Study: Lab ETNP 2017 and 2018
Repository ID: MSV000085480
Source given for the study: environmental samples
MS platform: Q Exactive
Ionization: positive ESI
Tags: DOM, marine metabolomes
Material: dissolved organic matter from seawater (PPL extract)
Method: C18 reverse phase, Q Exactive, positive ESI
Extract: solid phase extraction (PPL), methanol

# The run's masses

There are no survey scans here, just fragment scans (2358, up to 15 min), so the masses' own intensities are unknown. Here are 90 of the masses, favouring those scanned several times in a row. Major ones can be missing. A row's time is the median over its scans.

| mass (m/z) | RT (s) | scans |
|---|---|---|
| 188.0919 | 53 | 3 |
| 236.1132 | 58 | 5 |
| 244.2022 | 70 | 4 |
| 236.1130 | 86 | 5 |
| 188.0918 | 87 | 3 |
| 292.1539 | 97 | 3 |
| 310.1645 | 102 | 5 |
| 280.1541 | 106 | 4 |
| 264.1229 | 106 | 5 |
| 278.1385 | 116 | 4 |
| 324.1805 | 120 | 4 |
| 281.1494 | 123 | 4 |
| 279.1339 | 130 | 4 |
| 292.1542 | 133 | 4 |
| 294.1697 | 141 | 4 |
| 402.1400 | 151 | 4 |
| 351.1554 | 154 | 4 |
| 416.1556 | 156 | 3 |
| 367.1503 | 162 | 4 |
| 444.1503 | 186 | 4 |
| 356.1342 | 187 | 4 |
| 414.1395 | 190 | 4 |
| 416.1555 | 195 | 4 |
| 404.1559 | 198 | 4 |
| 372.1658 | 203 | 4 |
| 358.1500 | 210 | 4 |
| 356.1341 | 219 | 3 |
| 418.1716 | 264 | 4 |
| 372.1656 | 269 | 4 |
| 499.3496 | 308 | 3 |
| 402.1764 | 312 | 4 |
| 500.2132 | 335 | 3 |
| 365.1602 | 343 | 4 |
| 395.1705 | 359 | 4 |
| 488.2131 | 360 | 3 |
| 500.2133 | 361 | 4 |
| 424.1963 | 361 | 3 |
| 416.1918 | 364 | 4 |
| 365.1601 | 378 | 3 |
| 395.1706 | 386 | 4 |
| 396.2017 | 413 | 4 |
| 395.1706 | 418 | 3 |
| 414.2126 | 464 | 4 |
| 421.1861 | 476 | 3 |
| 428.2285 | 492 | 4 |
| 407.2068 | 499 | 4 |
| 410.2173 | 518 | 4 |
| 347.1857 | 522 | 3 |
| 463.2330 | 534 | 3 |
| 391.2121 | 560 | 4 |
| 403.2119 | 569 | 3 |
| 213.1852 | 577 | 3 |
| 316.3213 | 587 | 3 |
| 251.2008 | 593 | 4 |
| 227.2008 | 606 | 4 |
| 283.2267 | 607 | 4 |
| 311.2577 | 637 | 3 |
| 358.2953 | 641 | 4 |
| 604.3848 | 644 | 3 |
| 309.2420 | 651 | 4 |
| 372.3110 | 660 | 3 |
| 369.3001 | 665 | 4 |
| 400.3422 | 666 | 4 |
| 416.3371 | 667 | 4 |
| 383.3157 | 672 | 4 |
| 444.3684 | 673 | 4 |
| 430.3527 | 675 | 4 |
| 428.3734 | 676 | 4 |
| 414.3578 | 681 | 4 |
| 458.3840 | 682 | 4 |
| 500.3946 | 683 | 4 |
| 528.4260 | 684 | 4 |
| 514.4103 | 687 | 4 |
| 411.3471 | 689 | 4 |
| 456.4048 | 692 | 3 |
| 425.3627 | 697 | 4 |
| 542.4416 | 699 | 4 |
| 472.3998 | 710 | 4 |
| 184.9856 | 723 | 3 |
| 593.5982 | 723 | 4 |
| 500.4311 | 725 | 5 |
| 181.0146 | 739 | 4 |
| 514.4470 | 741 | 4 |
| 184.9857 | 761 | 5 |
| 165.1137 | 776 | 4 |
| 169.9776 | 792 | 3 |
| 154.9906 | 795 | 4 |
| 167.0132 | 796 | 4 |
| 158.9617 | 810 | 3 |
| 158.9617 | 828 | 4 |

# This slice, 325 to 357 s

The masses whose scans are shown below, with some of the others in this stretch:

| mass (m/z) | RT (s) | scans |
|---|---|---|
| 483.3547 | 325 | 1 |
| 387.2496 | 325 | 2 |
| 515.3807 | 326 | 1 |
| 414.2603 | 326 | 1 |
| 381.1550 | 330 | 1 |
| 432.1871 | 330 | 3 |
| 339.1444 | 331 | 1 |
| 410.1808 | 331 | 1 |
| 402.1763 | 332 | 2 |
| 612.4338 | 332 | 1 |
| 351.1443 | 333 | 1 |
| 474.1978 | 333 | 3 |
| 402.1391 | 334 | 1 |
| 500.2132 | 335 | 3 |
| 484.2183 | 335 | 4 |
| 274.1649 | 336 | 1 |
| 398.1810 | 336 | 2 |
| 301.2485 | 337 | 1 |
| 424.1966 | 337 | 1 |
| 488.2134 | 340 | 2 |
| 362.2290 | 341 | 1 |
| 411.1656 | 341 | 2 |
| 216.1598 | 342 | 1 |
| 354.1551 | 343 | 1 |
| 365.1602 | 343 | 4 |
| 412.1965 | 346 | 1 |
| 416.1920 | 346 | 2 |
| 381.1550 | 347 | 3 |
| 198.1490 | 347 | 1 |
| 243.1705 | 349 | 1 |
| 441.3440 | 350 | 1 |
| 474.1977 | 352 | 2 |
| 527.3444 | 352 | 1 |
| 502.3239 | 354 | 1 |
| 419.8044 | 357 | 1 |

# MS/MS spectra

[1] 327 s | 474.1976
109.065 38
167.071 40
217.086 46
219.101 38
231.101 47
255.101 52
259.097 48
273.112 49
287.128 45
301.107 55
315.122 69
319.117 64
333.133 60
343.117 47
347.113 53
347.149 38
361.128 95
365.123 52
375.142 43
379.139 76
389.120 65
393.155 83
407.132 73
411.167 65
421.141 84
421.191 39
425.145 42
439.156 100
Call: Composition C21H32NO11+; not identified further. Estimated probability 0.97.
Peak assignments:
109.065: C7H9O+
167.071: C9H11O3+
217.086: C13H13O3+
219.101: C13H15O3+
231.101: C14H15O3+
255.101: C16H15O3+
259.097: C15H15O4+
315.122: C18H19O5+
333.133: C18H21O6+
343.117: C19H19O6+
347.113: C18H19O7+
347.149: C19H23O6+
361.128: C19H21O7+
365.123: C18H21O8+
375.142: C20H23O7+
379.139: C19H23O8+
393.155: C20H25O8+
407.132: C20H23O9+
411.167: C20H27O9+
425.145: C20H25O10+

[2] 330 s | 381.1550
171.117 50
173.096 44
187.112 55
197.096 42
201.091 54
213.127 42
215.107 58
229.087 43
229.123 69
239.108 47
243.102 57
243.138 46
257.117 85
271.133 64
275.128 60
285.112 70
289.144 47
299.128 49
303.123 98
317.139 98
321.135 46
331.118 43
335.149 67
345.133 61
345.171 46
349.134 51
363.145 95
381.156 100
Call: Composition C19H25O8+; not identified further. Estimated probability 1.00.
Peak assignments:
171.117: C13H15+
173.096: C12H13O+
187.112: C13H15O+
197.096: C14H13O+
201.091: C13H13O2+
213.127: C15H17O+
215.107: C14H15O2+
229.087: C14H13O3+
229.123: C15H17O2+
239.108: C16H15O2+
243.102: C15H15O3+
243.138: C16H19O2+
257.117: C16H17O3+
271.133: C17H19O3+
275.128: C16H19O4+
285.112: C17H17O4+
289.144: C17H21O4+
299.128: C18H19O4+
303.123: C17H19O5+
317.139: C18H21O5+
321.135: C17H21O6+
331.118: C18H19O6+
335.149: C18H23O6+
345.133: C19H21O6+
363.145: C19H23O7+
381.156: C19H25O8+ (precursor)

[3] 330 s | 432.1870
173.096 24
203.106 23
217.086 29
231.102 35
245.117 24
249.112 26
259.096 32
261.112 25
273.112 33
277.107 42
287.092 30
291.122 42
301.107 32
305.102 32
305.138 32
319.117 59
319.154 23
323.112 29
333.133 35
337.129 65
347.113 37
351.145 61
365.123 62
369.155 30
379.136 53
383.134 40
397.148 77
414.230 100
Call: Composition C19H30NO10+; not identified further. Estimated probability 0.96.
Peak assignments:
173.096: C12H13O+
203.106: C13H15O2+
217.086: C13H13O3+
231.102: C14H15O3+
249.112: C14H17O4+
273.112: C16H17O4+
287.092: C16H15O5+
291.122: C16H19O5+
301.107: C17H17O5+
305.102: C16H17O6+
305.138: C17H21O5+
319.117: C17H19O6+
319.154: C18H23O5+
323.112: C16H19O7+
333.133: C18H21O6+
337.129: C17H21O7+
347.113: C18H19O7+
351.145: C18H23O7+
365.123: C18H21O8+
369.155: C18H25O8+
383.134: C18H23O9+
397.148: C19H25O9+

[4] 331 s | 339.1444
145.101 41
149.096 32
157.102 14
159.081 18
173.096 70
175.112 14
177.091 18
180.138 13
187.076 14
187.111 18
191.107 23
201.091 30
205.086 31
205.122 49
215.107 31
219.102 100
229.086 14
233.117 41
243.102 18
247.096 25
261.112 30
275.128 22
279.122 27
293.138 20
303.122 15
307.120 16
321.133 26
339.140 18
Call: Composition C17H23O7+; not identified further. Estimated probability 1.00.
Peak assignments:
145.101: C11H13+
149.096: C10H13O+
157.102: C12H13+
159.081: C11H11O+
173.096: C12H13O+
175.112: C12H15O+
177.091: C11H13O2+
187.076: C12H11O2+
187.111: C13H15O+
191.107: C12H15O2+
201.091: C13H13O2+
205.086: C12H13O3+
205.122: C13H17O2+
215.107: C14H15O2+
219.102: C13H15O3+
229.086: C14H13O3+
233.117: C14H17O3+
243.102: C15H15O3+
247.096: C14H15O4+
261.112: C15H17O4+
275.128: C16H19O4+
279.122: C15H19O5+
293.138: C16H21O5+
303.122: C17H19O5+
321.133: C17H21O6+
339.140: C17H23O7+ (precursor)

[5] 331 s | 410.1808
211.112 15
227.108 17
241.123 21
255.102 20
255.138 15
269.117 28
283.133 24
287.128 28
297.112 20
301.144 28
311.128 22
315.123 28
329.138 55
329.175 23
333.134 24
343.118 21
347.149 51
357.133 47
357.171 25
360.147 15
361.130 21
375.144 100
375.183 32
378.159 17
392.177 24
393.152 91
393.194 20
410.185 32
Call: Ion C20H28NO8+, likely [M+NH4]+ of C20H24O8; structure open. Estimated probability 0.96.
Peak assignments:
211.112: C15H15O+
227.108: C15H15O2+
241.123: C16H17O2+
255.138: C17H19O2+
269.117: C17H17O3+
283.133: C18H19O3+
287.128: C17H19O4+
297.112: C18H17O4+
301.144: C18H21O4+
311.128: C19H19O4+
315.123: C18H19O5+
329.138: C19H21O5+
333.134: C18H21O6+
343.118: C19H19O6+
347.149: C19H23O6+
357.133: C20H21O6+
361.130: C19H21O7+
375.144: C20H23O7+
393.152: C20H25O8+
410.185: C20H28NO8+ (precursor)

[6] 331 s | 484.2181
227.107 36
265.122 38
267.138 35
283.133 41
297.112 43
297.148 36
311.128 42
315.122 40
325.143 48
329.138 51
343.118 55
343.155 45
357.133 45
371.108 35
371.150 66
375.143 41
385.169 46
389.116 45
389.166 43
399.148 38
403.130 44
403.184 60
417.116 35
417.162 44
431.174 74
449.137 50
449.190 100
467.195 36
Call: Composition C23H34NO10+; not identified further. Much of the strong signal is not assigned to this ion.

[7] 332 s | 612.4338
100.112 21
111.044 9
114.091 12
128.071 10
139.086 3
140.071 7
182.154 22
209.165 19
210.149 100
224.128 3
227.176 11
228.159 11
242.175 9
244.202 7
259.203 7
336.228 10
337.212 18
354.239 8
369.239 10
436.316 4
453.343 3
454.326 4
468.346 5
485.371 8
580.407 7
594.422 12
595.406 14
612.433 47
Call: Ion C31H58N5O7+, likely [M+H]+ of C31H57N5O7; structure open. Estimated probability 0.98. Class: Fatty Acyls.
Peak assignments:
100.112: C6H14N+
111.044: C6H7O2+
114.091: C6H12NO+
128.071: C6H10NO2+
140.071: C7H10NO2+
182.154: C11H20NO+
209.165: C12H21N2O+
210.149: C12H20NO2+
227.176: C12H23N2O2+
228.159: C12H22NO3+
242.175: C13H24NO3+
244.202: C12H26N3O2+
259.203: C13H27N2O3+
336.228: C18H30N3O3+
337.212: C18H29N2O4+
354.239: C18H32N3O4+
369.239: C19H33N2O5+
580.407: C30H54N5O6+
594.422: C31H56N5O6+
595.406: C31H55N4O7+
612.433: C31H58N5O7+ (precursor)

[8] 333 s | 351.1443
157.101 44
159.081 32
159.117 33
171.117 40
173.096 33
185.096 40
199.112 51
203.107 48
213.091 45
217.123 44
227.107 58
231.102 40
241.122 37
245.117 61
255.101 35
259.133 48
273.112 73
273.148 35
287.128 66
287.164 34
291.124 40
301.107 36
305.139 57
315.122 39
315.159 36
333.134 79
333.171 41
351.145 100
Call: Composition C18H23O7+; not identified further. Estimated probability 1.00.
Peak assignments:
157.101: C12H13+
159.081: C11H11O+
159.117: C12H15+
171.117: C13H15+
173.096: C12H13O+
185.096: C13H13O+
199.112: C14H15O+
203.107: C13H15O2+
213.091: C14H13O2+
217.123: C14H17O2+
227.107: C15H15O2+
231.102: C14H15O3+
241.122: C16H17O2+
245.117: C15H17O3+
255.101: C16H15O3+
259.133: C16H19O3+
273.112: C16H17O4+
273.148: C17H21O3+
287.128: C17H19O4+
291.124: C16H19O5+
301.107: C17H17O5+
305.139: C17H21O5+
315.122: C18H19O5+
333.134: C18H21O6+
351.145: C18H23O7+ (precursor)

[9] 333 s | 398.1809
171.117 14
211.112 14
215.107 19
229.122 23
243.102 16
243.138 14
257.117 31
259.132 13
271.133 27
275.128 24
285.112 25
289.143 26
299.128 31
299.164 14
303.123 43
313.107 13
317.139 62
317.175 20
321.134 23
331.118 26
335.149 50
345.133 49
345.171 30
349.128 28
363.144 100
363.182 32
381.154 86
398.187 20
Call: Ion C19H28NO8+, likely [M+NH4]+ of C19H24O8; structure open. Estimated probability 0.98.
Peak assignments:
171.117: C13H15+
211.112: C15H15O+
215.107: C14H15O2+
229.122: C15H17O2+
243.138: C16H19O2+
257.117: C16H17O3+
259.132: C16H19O3+
271.133: C17H19O3+
275.128: C16H19O4+
285.112: C17H17O4+
289.143: C17H21O4+
299.128: C18H19O4+
303.123: C17H19O5+
313.107: C18H17O5+
317.139: C18H21O5+
321.134: C17H21O6+
331.118: C18H19O6+
335.149: C18H23O6+
345.133: C19H21O6+
349.128: C18H21O7+
363.144: C19H23O7+
381.154: C19H25O8+

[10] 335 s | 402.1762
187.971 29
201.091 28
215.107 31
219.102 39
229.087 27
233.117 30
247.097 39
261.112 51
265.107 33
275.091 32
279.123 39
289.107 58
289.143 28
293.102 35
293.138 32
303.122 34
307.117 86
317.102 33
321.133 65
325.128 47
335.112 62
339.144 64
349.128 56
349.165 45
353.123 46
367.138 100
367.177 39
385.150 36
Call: Ion C18H28NO9+, likely [M+NH4]+ of C18H24O9; structure open. Estimated probability 0.98.
Peak assignments:
201.091: C13H13O2+
215.107: C14H15O2+
219.102: C13H15O3+
233.117: C14H17O3+
261.112: C15H17O4+
265.107: C14H17O5+
275.091: C15H15O5+
279.123: C15H19O5+
289.107: C16H17O5+
289.143: C17H21O4+
293.102: C15H17O6+
293.138: C16H21O5+
303.122: C17H19O5+
307.117: C16H19O6+
317.102: C17H17O6+
321.133: C17H21O6+
325.128: C16H21O7+
335.112: C17H19O7+
339.144: C17H23O7+
349.128: C18H21O7+
353.123: C17H21O8+
367.138: C18H23O8+
385.150: C18H25O9+

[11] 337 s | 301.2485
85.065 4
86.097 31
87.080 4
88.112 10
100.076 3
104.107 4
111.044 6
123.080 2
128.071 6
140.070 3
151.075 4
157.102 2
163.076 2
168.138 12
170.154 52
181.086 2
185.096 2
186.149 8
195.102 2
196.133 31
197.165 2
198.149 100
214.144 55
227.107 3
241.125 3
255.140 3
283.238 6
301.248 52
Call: Ion C16H33N2O3+, likely [M+H]+ of C16H32N2O3; structure open. Estimated probability 0.98. Class: Fatty Acyls.
Peak assignments:
86.097: C5H12N+
87.080: C5H11O+
88.112: C5H14N+
104.107: C5H14NO+
111.044: C6H7O2+
128.071: C6H10NO2+
168.138: C10H18NO+
170.154: C10H20NO+
186.149: C10H20NO2+
198.149: C11H20NO2+
214.144: C11H20NO3+
283.238: C16H31N2O2+
301.248: C16H33N2O3+ (precursor)
Ranked candidates for C16H32N2O3 [M+H]+:
CCCCCNC(=O)CCCCC(=O)NCCCCCO (in silico) 18%
other 82%

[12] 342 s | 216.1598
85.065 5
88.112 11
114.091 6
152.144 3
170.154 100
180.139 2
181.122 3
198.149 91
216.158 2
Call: Ion C11H22NO3+, likely [M+H]+ of C11H21NO3; structure open. Estimated probability 1.00. Class: Fatty Acyls.
Peak assignments:
85.065: C5H9O+
88.112: C5H14N+
114.091: C6H12NO+
170.154: C10H20NO+
198.149: C11H20NO2+
216.158: C11H22NO3+ (precursor)
Ranked candidates for C11H21NO3 [M+H]+:
6-oxo-6-(pentylamino)hexanoic acid, CCCCCNC(=O)CCCCC(=O)O 39%
6-(3-methylbutylamino)-6-oxohexanoic acid, CC(C)CCNC(=O)CCCCC(=O)O 19%
6-(2-methylbutylamino)-6-oxohexanoic acid, CCC(C)CNC(=O)CCCCC(=O)O 9%
other 33%

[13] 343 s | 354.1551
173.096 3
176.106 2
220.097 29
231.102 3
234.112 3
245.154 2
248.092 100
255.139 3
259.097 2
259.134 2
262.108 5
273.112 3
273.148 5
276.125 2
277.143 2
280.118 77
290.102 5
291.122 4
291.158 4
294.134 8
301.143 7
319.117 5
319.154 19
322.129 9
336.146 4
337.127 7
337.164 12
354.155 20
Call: Composition C17H24NO7+; not identified further. Estimated probability 0.95.
Peak assignments:
220.097: C12H14NO3+
248.092: C13H14NO4+
262.108: C14H16NO4+
280.118: C14H18NO5+
290.102: C15H16NO5+
294.134: C15H20NO5+
319.117: C17H19O6+
322.129: C16H20NO6+
337.127: C17H21O7+
354.155: C17H24NO7+ (precursor)

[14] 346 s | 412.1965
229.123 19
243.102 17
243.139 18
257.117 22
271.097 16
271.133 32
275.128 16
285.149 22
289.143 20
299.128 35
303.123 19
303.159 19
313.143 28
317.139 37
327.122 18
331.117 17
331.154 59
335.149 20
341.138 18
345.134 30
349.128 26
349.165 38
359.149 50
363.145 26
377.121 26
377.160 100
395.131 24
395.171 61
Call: Ion C20H30NO8+, likely [M+NH4]+ of C20H26O8; structure open. Estimated probability 0.98.
Peak assignments:
229.123: C15H17O2+
243.139: C16H19O2+
271.133: C17H19O3+
275.128: C16H19O4+
285.149: C18H21O3+
289.143: C17H21O4+
299.128: C18H19O4+
303.123: C17H19O5+
303.159: C18H23O4+
313.143: C19H21O4+
317.139: C18H21O5+
327.122: C19H19O5+
331.117: C18H19O6+
331.154: C19H23O5+
335.149: C18H23O6+
341.138: C20H21O5+
345.134: C19H21O6+
349.128: C18H21O7+
349.165: C19H25O6+
359.149: C20H23O6+
363.145: C19H23O7+
377.160: C20H25O7+
395.171: C20H27O8+

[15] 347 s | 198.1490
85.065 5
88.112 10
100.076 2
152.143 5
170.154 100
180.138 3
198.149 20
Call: Composition C11H20NO2+; not identified further. Estimated probability 1.00.
Peak assignments:
85.065: C5H9O+
88.112: C5H14N+
152.143: C10H18N+
170.154: C10H20NO+
198.149: C11H20NO2+ (precursor)

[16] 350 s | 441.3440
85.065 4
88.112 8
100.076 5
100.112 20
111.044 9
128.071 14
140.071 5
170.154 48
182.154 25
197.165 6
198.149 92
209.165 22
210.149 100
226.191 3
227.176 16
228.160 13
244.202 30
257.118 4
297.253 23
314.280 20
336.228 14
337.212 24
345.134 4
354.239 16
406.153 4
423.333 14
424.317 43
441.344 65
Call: Ion C23H45N4O4+, likely [M+H]+ of C23H44N4O4; structure open. Estimated probability 0.98.
Peak assignments:
85.065: C5H9O+
88.112: C5H14N+
100.076: C5H10NO+
100.112: C6H14N+
111.044: C6H7O2+
128.071: C6H10NO2+
140.071: C7H10NO2+
170.154: C10H20NO+
182.154: C11H20NO+
197.165: C11H21N2O+
198.149: C11H20NO2+
209.165: C12H21N2O+
210.149: C12H20NO2+
227.176: C12H23N2O2+
228.160: C12H22NO3+
244.202: C12H26N3O2+
297.253: C17H33N2O2+
314.280: C17H36N3O2+
336.228: C20H32O4+•
354.239: C18H32N3O4+
423.333: C23H43N4O3+
424.317: C23H42N3O4+
441.344: C23H45N4O4+ (precursor)

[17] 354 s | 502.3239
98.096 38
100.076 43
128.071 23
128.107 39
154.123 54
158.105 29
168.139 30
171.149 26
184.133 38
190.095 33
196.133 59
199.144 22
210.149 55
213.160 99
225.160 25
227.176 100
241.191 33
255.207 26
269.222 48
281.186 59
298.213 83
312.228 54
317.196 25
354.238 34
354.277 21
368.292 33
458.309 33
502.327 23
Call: Fragments with one fitting formula: 168.139 C10H18NO+, 98.096 C6H12N+.

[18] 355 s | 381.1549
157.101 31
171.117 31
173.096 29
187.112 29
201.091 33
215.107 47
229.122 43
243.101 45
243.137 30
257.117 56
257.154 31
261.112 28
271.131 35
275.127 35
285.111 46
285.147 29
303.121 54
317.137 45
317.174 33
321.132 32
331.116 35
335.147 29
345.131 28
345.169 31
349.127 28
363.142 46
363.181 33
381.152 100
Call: Composition C19H25O8+; not identified further. Estimated probability 1.00.
Peak assignments:
157.101: C12H13+
171.117: C13H15+
173.096: C12H13O+
187.112: C13H15O+
201.091: C13H13O2+
215.107: C14H15O2+
229.122: C15H17O2+
243.101: C15H15O3+
243.137: C16H19O2+
257.117: C16H17O3+
257.154: C17H21O2+
261.112: C15H17O4+
271.131: C17H19O3+
275.127: C16H19O4+
285.111: C17H17O4+
303.121: C17H19O5+
317.137: C18H21O5+
321.132: C17H21O6+
331.116: C18H19O6+
335.147: C18H23O6+
345.131: C19H21O6+
349.127: C18H21O7+
363.142: C19H23O7+
381.152: C19H25O8+ (precursor)

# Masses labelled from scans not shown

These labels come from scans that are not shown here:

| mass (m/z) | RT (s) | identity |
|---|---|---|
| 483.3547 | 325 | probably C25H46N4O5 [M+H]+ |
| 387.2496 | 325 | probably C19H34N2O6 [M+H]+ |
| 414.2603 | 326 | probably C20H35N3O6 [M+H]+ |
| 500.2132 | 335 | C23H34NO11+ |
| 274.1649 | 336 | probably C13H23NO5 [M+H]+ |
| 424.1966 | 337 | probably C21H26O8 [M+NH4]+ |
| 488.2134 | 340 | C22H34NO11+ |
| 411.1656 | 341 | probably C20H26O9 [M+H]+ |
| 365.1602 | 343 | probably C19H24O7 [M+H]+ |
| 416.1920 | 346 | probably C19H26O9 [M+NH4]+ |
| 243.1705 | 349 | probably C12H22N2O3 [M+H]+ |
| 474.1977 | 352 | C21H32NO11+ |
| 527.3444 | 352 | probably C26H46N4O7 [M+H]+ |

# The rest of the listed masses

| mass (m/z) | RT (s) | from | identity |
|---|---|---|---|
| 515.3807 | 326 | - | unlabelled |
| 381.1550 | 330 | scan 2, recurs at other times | C19H25O8+ (perhaps background, or a peak's tail) |
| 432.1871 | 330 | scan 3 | C19H30NO10+ |
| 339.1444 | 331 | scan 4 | C17H23O7+ |
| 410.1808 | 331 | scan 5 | probably C20H24O8 [M+NH4]+ |
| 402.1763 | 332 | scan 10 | probably C18H24O9 [M+NH4]+ |
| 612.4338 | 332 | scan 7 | probably C31H57N5O7 [M+H]+ |
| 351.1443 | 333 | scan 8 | C18H23O7+ |
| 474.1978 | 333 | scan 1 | C21H32NO11+ |
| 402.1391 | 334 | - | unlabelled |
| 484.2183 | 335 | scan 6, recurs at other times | probably C23H34NO10+ (the spectrum may be mixed) (perhaps background, or a peak's tail) |
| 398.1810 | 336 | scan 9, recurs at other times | probably C19H24O8 [M+NH4]+ (perhaps background, or a peak's tail) |
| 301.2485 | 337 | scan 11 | probably C16H32N2O3 [M+H]+ |
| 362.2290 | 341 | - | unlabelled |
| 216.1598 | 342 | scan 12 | probably C11H21NO3 [M+H]+ |
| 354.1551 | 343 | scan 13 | C17H24NO7+ |
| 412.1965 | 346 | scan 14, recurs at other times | probably C20H26O8 [M+NH4]+ (perhaps background, or a peak's tail) |
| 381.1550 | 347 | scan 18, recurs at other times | C19H25O8+ (perhaps background, or a peak's tail) |
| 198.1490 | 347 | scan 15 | C11H20NO2+ |
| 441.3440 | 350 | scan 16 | probably C23H44N4O4 [M+H]+ |
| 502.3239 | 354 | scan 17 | unlabelled |
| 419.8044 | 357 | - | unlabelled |